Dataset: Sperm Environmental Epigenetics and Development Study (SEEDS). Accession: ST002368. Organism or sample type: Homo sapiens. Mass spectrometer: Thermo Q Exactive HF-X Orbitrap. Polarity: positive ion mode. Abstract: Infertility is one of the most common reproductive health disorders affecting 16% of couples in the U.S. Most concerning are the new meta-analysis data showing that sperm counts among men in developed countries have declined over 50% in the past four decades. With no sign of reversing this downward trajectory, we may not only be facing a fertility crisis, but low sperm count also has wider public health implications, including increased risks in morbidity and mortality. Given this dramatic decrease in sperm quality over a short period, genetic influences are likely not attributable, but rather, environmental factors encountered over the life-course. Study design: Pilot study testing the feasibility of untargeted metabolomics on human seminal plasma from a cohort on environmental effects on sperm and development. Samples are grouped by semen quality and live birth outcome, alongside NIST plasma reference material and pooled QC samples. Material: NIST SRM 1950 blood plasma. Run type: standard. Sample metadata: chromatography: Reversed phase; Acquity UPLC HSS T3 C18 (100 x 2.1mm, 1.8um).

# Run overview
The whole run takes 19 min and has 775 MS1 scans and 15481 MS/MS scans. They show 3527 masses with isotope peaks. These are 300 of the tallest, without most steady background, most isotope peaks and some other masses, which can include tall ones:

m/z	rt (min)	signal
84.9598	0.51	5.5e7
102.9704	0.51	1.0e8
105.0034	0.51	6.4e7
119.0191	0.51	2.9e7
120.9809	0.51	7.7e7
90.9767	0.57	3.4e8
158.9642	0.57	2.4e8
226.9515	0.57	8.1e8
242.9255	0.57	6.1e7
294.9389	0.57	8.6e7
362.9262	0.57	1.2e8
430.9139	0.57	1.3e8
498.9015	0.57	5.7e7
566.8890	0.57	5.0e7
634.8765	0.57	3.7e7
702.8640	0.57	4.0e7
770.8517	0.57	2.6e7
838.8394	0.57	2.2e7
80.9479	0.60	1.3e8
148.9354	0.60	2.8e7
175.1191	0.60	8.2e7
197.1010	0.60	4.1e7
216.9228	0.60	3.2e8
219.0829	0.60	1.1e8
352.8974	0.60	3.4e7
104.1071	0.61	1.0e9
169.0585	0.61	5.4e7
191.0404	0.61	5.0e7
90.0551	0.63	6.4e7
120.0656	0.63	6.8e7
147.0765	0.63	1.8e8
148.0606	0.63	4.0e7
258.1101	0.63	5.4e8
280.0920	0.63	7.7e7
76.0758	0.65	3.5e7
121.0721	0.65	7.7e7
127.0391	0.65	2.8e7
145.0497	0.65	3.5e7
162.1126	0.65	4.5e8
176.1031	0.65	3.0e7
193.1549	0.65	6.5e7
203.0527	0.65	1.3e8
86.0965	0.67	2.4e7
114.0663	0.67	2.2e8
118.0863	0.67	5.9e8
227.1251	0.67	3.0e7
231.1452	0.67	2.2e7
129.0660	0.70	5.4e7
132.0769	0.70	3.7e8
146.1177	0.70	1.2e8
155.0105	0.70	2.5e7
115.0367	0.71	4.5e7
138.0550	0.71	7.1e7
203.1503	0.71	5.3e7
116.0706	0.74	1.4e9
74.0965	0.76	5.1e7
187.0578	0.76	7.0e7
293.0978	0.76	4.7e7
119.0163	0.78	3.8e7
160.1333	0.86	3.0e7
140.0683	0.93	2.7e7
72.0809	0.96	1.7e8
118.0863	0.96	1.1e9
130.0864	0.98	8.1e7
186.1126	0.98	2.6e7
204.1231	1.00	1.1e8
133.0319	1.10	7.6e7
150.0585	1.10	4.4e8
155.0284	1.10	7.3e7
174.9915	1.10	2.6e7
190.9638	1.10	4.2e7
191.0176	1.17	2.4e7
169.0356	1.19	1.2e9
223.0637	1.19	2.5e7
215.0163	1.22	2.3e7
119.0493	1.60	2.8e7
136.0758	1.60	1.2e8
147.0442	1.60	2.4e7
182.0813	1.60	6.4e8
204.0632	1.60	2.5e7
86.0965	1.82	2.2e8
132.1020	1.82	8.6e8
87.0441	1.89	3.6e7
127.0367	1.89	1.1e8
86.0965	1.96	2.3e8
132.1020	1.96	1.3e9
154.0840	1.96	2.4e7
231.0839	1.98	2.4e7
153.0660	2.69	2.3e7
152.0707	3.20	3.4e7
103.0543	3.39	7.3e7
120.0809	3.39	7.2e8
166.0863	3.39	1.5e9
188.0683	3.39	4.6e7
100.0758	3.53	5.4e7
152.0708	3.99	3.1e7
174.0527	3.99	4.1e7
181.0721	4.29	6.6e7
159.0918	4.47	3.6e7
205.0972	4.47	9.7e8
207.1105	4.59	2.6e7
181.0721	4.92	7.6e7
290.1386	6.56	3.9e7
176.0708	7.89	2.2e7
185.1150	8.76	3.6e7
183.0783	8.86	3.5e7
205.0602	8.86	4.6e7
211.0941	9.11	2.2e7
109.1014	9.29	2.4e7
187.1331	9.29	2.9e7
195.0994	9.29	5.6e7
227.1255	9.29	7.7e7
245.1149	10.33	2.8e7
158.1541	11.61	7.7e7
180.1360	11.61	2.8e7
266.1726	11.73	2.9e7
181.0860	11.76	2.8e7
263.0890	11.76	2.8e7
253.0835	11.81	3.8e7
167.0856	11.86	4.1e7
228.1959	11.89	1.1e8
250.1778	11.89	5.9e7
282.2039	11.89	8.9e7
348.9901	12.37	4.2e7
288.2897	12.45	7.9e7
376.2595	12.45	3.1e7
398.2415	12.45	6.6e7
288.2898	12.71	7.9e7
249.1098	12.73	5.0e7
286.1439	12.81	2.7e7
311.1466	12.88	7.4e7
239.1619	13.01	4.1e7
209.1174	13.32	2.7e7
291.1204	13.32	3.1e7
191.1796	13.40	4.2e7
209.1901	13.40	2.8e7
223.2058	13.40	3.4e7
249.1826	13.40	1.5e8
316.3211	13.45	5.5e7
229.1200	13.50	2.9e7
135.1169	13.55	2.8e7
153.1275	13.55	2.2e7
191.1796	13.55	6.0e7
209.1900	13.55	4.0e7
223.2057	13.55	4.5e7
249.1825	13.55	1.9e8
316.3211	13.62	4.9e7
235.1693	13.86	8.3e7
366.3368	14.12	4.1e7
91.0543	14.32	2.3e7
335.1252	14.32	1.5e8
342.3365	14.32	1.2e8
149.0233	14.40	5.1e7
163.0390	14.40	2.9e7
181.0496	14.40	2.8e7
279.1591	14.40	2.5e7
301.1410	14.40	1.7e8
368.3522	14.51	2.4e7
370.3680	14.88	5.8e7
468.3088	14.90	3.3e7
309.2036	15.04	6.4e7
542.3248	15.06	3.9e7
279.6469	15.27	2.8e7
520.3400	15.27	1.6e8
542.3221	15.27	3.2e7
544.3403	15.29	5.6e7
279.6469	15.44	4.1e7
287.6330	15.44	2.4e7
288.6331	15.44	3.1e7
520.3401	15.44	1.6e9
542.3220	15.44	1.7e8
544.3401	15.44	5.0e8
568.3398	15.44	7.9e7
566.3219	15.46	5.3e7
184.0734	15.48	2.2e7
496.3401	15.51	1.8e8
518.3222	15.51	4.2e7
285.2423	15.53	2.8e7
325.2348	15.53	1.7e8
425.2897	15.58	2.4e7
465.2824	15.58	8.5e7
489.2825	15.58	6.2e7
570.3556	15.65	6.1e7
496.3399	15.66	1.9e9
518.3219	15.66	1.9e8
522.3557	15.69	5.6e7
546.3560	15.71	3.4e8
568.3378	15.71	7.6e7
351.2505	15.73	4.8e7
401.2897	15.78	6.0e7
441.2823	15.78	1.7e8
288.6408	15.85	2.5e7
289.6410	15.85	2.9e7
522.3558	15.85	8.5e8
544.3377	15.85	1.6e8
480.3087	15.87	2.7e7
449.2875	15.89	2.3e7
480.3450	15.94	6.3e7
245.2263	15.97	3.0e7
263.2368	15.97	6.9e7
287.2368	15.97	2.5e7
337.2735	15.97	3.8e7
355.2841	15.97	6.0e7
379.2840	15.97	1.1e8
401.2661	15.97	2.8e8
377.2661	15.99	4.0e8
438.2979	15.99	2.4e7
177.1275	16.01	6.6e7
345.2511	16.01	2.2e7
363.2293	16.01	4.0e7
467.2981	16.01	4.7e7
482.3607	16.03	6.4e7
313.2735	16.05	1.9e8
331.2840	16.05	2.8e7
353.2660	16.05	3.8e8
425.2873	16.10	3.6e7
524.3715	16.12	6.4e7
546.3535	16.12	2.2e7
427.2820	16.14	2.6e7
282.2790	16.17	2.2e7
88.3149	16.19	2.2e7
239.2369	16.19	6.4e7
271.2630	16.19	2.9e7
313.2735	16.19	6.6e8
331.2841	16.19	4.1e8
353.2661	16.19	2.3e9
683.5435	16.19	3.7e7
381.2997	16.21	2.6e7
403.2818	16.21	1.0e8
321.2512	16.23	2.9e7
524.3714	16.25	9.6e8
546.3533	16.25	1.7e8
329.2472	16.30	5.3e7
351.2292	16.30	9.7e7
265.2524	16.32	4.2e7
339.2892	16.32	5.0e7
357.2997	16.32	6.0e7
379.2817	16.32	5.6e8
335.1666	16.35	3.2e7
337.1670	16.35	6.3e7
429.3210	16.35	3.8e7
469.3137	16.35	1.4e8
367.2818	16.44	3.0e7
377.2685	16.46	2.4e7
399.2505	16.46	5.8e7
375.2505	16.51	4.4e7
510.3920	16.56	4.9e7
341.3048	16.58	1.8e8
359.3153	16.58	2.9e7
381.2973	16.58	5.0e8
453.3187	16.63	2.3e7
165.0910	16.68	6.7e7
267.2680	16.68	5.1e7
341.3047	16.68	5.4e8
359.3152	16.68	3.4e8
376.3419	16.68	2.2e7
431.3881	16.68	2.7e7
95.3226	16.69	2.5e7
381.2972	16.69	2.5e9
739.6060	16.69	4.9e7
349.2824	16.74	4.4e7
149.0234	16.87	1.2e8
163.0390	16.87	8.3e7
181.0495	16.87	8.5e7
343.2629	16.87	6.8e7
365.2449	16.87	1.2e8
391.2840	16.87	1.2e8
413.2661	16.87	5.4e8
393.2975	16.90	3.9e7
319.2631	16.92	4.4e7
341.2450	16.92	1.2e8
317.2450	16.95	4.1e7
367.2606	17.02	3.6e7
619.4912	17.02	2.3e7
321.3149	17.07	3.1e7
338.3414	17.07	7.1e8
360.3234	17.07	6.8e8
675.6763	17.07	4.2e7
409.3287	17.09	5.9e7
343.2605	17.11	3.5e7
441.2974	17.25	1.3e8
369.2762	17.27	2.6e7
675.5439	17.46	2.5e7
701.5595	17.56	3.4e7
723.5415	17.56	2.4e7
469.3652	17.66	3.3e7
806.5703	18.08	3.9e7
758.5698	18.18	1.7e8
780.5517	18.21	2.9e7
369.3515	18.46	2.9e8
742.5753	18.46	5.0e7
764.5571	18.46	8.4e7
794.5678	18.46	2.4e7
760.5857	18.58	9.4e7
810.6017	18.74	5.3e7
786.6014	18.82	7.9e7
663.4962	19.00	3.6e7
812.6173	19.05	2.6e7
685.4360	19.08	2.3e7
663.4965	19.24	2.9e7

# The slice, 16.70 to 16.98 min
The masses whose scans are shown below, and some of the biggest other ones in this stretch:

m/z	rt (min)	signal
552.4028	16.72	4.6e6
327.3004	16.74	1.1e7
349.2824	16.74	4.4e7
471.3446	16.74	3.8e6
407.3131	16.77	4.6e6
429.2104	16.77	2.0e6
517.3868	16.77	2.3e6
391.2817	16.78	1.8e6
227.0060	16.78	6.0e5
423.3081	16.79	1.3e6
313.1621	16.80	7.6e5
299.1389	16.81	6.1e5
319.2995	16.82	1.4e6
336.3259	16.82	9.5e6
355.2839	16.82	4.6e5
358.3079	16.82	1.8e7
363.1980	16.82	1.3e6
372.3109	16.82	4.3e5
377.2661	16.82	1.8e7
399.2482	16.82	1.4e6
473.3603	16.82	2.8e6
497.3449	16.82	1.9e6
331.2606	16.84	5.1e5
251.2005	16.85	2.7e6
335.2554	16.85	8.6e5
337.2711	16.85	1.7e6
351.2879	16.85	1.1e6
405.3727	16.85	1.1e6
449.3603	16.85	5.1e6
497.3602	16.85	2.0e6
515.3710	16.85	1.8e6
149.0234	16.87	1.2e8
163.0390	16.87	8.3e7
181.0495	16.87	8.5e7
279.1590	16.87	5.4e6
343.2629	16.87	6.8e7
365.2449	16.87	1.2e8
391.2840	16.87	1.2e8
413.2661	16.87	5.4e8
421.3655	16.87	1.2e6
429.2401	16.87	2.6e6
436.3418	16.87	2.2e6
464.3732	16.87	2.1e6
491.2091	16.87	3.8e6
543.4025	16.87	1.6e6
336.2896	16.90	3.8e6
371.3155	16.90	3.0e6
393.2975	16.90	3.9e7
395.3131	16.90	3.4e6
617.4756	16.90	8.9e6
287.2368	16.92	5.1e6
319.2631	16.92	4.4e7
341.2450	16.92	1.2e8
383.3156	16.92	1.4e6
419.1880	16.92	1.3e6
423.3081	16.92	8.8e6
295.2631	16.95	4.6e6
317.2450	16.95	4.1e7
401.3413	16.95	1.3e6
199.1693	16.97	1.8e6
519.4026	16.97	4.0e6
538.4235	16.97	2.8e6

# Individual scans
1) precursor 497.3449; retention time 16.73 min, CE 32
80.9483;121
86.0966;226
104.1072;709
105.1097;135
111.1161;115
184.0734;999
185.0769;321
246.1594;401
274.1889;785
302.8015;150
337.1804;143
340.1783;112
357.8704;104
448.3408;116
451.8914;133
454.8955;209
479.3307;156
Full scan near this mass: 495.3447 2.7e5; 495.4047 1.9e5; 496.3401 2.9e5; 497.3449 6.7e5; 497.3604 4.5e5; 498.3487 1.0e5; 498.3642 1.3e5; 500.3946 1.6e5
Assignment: Tentative composition C24H51NO7P+. The selected precursor is its M+1 isotope peak.

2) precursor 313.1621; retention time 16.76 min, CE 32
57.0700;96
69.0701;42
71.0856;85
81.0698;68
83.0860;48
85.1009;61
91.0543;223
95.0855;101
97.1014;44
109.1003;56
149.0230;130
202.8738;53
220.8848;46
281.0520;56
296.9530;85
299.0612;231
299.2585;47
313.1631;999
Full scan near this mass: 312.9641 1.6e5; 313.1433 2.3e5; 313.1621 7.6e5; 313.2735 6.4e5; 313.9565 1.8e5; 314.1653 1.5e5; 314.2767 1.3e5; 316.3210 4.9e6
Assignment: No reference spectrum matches. No confident formula. Fragments with one fitting formula: 95.0855 C7H11+, 91.0543 C7H7+, 81.0698 C6H9+, 71.0856 C5H11+, 57.0700 C4H9+. Often a marker: 91.0543 (benzyl or tropylium); isomers are possible. The spectrum may be mixed.

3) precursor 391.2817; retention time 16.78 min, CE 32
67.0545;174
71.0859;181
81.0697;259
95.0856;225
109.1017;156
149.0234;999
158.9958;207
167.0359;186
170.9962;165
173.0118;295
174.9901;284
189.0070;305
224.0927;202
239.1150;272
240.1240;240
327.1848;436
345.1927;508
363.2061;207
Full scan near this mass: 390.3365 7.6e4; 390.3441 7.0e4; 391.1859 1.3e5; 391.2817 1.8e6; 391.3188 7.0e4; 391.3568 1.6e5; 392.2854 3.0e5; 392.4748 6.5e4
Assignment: Composition C22H40NaO4+; not identified further. This ion alone may not settle the call.

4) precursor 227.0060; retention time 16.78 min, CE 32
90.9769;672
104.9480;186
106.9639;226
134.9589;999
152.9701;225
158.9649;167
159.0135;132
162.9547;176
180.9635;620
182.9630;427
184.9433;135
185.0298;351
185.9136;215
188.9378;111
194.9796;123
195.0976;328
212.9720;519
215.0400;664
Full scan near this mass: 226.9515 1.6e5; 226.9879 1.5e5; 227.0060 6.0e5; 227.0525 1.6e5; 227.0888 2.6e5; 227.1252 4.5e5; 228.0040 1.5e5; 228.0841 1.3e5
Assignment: Likely inorganic or metal-containing ion. The spectrum may be mixed.

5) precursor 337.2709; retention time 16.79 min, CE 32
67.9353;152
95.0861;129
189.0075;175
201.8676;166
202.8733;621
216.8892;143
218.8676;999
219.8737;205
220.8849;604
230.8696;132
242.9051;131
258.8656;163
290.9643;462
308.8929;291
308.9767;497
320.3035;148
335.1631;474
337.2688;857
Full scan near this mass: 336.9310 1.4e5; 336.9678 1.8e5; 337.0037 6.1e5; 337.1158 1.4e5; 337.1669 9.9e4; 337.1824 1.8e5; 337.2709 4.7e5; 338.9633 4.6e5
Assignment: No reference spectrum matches. No confident formula. Fragments with one fitting formula: 95.0861 C7H11+. The spectrum may be mixed.

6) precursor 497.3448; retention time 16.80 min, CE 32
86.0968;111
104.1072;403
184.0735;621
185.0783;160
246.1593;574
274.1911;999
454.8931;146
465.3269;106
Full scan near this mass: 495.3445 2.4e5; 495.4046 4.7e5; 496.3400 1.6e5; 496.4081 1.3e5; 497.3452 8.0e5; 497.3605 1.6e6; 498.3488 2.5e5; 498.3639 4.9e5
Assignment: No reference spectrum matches. No confident formula. Fragments with one fitting formula: 104.1072 C5H14NO+, 86.0968 C5H12N+. Often a marker: 104.1072 (choline); isomers are possible. The spectrum may be mixed.

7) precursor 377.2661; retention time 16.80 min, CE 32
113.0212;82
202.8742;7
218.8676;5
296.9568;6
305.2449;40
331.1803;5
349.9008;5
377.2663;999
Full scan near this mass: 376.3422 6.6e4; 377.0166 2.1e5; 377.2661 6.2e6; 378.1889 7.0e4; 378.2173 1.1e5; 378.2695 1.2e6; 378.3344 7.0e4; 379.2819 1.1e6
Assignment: Tentatively the lipid FA 18:1 ester of lactic acid (C21H38O4, [M+Na]+).

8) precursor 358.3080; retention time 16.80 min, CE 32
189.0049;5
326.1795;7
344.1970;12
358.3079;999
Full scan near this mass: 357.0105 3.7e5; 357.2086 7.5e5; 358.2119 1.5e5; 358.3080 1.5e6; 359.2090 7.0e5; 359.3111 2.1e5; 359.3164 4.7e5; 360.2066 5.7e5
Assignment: Composition C22H41NNaO+; not identified further. This ion alone may not settle the call.

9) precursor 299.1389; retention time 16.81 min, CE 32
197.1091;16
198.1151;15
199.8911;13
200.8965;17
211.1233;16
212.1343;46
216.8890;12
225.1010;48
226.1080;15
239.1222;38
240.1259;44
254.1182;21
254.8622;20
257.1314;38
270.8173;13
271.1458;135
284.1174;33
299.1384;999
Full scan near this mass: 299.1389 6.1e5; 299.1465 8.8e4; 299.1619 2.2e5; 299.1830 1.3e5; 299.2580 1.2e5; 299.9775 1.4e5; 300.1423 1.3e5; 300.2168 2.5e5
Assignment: Composition C17H19N2O3+; not identified further. A better scan would help confirm this. The spectrum may be mixed.

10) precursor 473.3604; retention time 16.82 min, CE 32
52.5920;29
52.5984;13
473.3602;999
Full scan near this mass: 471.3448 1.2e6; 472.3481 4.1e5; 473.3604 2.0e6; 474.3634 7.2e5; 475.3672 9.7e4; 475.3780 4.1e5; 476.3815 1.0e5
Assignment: Tentative composition C28H50NaO4+. This ion alone may not settle the call.

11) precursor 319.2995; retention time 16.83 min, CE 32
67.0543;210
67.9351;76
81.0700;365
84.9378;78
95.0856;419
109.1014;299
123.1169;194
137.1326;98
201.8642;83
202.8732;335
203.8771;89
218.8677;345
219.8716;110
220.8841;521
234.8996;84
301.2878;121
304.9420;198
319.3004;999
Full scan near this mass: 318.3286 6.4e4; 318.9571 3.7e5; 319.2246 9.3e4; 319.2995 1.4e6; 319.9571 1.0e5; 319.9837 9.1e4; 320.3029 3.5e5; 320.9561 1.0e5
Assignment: Tentative composition C22H39O+. This ion alone may not settle the call.

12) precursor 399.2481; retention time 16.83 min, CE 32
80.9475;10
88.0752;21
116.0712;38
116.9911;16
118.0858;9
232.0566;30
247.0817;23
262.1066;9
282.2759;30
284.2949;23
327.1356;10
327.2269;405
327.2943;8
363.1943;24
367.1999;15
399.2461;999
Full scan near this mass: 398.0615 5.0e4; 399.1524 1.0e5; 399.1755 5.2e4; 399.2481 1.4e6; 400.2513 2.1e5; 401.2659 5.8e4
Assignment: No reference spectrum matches. No confident formula. Fragments with one fitting formula: 116.0712 C5H10NO2+, 88.0752 C4H10NO+.

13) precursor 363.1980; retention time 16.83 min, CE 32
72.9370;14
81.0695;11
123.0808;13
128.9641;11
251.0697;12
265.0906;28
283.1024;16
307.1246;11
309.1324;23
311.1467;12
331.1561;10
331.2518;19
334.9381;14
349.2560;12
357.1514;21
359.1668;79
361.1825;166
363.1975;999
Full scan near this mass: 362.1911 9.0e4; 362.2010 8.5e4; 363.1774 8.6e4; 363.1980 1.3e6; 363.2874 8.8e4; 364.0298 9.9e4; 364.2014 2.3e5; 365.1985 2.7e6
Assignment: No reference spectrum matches. No confident formula. Fragments with one fitting formula: 123.0808 C8H11O+, 81.0695 C6H9+.

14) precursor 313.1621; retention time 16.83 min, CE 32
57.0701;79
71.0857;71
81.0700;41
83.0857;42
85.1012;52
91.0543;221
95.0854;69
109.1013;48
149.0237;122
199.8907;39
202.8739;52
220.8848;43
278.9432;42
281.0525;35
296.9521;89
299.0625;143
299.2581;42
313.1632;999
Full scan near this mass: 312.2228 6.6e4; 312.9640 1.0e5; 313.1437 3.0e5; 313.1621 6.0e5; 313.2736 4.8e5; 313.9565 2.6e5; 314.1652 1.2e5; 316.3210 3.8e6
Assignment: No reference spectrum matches. No confident formula. Fragments with one fitting formula: 95.0854 C7H11+, 91.0543 C7H7+, 85.1012 C6H13+, 71.0857 C5H11+, 57.0701 C4H9+. Often a marker: 91.0543 (benzyl or tropylium); isomers are possible. The spectrum may be mixed.

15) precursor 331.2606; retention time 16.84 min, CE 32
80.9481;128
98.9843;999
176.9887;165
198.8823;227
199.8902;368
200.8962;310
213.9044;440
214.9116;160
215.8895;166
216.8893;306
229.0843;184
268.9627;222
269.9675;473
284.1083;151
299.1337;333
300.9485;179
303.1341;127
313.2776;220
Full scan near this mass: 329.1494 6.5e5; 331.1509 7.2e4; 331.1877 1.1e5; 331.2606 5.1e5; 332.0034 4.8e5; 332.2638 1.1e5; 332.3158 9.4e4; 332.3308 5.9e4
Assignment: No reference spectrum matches. No confident formula. The spectrum may be mixed.

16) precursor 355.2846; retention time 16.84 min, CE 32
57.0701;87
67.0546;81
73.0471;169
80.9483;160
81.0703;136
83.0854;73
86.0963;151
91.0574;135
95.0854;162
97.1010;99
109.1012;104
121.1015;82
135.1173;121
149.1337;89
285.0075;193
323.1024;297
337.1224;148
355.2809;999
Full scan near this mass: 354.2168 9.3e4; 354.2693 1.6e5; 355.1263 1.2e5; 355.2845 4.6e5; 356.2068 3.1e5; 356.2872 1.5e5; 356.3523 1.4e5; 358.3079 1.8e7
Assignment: Comes out with scan 7, and together they fit one molecule, C21H38O4, as [M+Na]+ there and [M+H]+ here. From this scan alone: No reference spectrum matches. No confident formula. Fragments with one fitting formula: 135.1173 C10H15+, 109.1012 C8H13+, 95.0854 C7H11+, 86.0963 C5H12N+, 81.0703 C6H9+. Often a marker: 86.0963 (leucine or isoleucine immonium); isomers are possible.

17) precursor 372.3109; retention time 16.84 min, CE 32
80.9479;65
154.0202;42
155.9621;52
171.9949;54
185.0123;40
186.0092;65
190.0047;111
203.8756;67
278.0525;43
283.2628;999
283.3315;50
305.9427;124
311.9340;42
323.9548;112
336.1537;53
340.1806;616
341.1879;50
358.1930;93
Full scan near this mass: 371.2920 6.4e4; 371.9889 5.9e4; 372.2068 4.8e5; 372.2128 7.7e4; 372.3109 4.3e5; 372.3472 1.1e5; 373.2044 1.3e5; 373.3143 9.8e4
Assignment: Appears at about the same time as scan 7, and the two masses fit one molecule, C21H38O4, as [M+Na]+ there and [M+NH4]+ here. That would make the ion C21H42NO4+.

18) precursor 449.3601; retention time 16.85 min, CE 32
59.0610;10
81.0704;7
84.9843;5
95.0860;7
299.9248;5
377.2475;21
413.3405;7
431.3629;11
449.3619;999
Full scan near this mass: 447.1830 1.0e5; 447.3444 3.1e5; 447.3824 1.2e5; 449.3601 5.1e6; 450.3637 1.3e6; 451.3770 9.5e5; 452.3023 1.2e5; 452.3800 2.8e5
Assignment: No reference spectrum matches. No confident formula. Fragments with one fitting formula: 95.0860 C7H11+, 81.0704 C6H9+, 59.0610 C2H7N2+.

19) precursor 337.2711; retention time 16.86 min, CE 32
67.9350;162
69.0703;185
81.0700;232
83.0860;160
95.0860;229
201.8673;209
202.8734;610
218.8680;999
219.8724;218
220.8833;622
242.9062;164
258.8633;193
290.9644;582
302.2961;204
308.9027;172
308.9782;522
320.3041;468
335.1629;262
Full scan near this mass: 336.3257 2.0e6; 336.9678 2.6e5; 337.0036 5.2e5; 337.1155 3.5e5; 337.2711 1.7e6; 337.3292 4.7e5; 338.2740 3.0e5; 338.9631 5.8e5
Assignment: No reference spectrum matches. No confident formula. Fragments with one fitting formula: 95.0860 C7H11+, 83.0860 C6H11+, 81.0700 C6H9+, 69.0703 C5H9+. The spectrum may be mixed.

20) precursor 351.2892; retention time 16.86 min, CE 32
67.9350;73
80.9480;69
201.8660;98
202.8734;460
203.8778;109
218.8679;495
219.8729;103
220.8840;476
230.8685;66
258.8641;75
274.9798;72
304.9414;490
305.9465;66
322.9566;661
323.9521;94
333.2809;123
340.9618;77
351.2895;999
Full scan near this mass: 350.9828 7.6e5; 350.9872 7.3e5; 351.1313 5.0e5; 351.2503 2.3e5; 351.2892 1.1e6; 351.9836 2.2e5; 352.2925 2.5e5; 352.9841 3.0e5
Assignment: Tentative composition C22H39O3+. This ion alone may not settle the call. Much of the strong signal is not assigned to this ion. The spectrum may be mixed.

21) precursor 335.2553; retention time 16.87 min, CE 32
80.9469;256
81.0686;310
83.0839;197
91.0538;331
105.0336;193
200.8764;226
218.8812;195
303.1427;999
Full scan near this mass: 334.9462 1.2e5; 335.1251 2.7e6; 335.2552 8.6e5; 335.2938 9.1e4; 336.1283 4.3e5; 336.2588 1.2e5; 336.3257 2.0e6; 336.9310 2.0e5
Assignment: Composition C16H35N2O5+; not identified further. May be an in-source fragment. The spectrum may be mixed.

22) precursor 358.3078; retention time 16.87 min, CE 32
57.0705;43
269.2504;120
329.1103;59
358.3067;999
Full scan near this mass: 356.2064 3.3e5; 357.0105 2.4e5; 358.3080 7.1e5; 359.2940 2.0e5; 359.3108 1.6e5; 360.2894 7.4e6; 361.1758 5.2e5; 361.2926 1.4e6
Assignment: Composition C22H41NNaO+; not identified further. This ion alone may not settle the call.

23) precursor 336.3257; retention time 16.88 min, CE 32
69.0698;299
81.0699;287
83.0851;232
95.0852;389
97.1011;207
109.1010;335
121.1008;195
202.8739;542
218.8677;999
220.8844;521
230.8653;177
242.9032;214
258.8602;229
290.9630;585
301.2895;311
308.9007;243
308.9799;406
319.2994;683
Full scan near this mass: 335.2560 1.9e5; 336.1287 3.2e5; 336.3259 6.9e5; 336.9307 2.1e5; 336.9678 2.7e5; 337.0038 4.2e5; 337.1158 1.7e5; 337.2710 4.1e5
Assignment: Tentative composition C22H42NO+. The spectrum may be mixed.

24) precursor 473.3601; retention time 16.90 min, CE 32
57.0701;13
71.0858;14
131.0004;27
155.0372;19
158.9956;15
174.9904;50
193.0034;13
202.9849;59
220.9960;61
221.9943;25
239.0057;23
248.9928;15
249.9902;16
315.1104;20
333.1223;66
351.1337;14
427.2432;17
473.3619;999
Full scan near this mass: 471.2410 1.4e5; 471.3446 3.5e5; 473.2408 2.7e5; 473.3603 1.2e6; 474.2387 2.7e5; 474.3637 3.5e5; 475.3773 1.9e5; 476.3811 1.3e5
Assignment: Tentative composition C28H50NaO4+. This ion alone may not settle the call.

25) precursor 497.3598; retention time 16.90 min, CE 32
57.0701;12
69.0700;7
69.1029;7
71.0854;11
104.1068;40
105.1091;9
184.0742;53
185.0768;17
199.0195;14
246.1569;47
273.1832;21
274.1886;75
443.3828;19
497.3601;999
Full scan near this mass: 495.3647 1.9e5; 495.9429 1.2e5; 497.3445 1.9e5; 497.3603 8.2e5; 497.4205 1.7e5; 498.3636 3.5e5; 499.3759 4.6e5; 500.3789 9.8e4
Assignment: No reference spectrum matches. No confident formula. Fragments with one fitting formula: 104.1068 C5H14NO+, 71.0854 C5H11+, 69.0700 C5H9+, 57.0701 C4H9+. Often a marker: 104.1068 (choline); isomers are possible.

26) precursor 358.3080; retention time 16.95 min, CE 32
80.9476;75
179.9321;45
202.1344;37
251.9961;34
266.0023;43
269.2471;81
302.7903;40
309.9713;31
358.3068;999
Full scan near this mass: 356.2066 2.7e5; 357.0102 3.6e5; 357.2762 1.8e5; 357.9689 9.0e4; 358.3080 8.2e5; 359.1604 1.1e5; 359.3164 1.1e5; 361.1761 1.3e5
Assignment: Comes out with scan 23, and together they fit one molecule, C22H41NO, as [M+H]+ there and [M+Na]+ here. The ion is then C22H41NNaO+.

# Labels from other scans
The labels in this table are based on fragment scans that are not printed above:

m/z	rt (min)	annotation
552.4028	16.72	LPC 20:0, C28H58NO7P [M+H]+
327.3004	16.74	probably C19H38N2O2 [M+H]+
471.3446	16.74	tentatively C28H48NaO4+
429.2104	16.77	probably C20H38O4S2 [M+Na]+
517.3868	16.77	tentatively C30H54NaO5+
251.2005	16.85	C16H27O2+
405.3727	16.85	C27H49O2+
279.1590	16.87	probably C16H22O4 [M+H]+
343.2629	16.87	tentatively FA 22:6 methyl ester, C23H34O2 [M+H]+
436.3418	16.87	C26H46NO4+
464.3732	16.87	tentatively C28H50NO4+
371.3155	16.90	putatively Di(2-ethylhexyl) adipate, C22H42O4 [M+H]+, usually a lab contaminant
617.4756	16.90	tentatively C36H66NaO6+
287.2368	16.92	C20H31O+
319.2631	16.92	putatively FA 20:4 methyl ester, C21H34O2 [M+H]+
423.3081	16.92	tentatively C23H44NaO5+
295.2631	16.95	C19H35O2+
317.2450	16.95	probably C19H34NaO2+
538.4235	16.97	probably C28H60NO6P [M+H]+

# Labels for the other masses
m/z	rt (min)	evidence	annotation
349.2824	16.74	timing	probably [M+Na]+ of the molecule that gives 327.3004 (C19H38N2O2)
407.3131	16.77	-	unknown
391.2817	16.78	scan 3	probably C22H40NaO4+
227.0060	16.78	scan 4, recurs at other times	probably an inorganic or metal-containing ion (perhaps background, or a peak's tail)
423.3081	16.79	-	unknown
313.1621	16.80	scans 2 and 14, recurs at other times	unknown (perhaps background, or a peak's tail)
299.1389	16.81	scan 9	probably C17H19N2O3+ (the spectrum may be mixed)
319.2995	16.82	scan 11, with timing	probably [M+H-NH3]+ of the molecule that gives 336.3259 (tentatively C22H41NO)
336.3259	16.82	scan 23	tentatively C22H42NO+ (the spectrum may be mixed), which with 358.3079 and 319.2995 fits [M+H]+ of C22H41NO
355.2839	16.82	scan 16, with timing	probably [M+H]+ of the molecule that gives 377.2661 (tentatively FA 18:1 ester of lactic acid)
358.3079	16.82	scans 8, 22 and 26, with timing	probably [M+Na]+ of the molecule that gives 336.3259 (tentatively C22H41NO)
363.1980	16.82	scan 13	unknown
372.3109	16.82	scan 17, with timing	probably [M+NH4]+ of the molecule that gives 377.2661 (tentatively FA 18:1 ester of lactic acid)
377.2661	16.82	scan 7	tentatively FA 18:1 ester of lactic acid, C21H38O4 [M+Na]+
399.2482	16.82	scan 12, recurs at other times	unknown (perhaps background, or a peak's tail)
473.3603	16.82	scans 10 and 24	tentatively C28H50NaO4+
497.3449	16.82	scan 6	unknown
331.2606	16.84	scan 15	unknown
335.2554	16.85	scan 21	probably C16H35N2O5+ (the spectrum may be mixed)
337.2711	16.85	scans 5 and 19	unknown
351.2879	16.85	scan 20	tentatively C22H39O3+ (the spectrum may be mixed)
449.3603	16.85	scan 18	unknown
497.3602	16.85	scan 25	unknown
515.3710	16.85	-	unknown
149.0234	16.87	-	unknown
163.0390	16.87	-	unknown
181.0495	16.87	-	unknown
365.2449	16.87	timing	probably [M+Na]+ of the molecule that gives 343.2629 (tentatively FA 22:6 methyl ester)
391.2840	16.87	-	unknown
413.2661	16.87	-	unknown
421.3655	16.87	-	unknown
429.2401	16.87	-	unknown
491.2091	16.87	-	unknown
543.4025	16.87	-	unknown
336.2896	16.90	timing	probably [M+NH4]+ of the molecule that gives 319.2631 (putatively FA 20:4 methyl ester)
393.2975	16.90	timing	probably [M+Na]+ of the molecule that gives 371.3155 (putatively Di(2-ethylhexyl) adipate), usually a lab contaminant
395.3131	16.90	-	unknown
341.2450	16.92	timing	probably [M+Na]+ of the molecule that gives 319.2631 (putatively FA 20:4 methyl ester)
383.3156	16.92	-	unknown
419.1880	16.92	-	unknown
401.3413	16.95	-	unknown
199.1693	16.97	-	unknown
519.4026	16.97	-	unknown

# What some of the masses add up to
- At 16.74 min, 2 masses probably come from one molecule, C19H38N2O2: 327.3004 [M+H]+ and 349.2824 [M+Na]+.
- At 16.82 min, 3 masses probably come from one molecule, tentatively FA 18:1 ester of lactic acid (C21H38O4): 377.2661 [M+Na]+, 355.2839 [M+H]+ and 372.3109 [M+NH4]+.
- At 16.82 min, 3 masses probably come from one molecule, C22H41NO: 336.3259 [M+H]+, 358.3079 [M+Na]+ and 319.2995 [M+H-NH3]+.
- At 16.87 min, 2 masses probably come from one molecule, tentatively FA 22:6 methyl ester (C23H34O2): 343.2629 [M+H]+ and 365.2449 [M+Na]+.
- At 16.90 min, 2 masses probably come from one molecule, putatively Di(2-ethylhexyl) adipate (C22H42O4), usually a lab contaminant: 371.3155 [M+H]+ and 393.2975 [M+Na]+.
- At 16.92 min, 3 masses probably come from one molecule, putatively FA 20:4 methyl ester (C21H34O2): 319.2631 [M+H]+, 341.2450 [M+Na]+ and 336.2896 [M+NH4]+.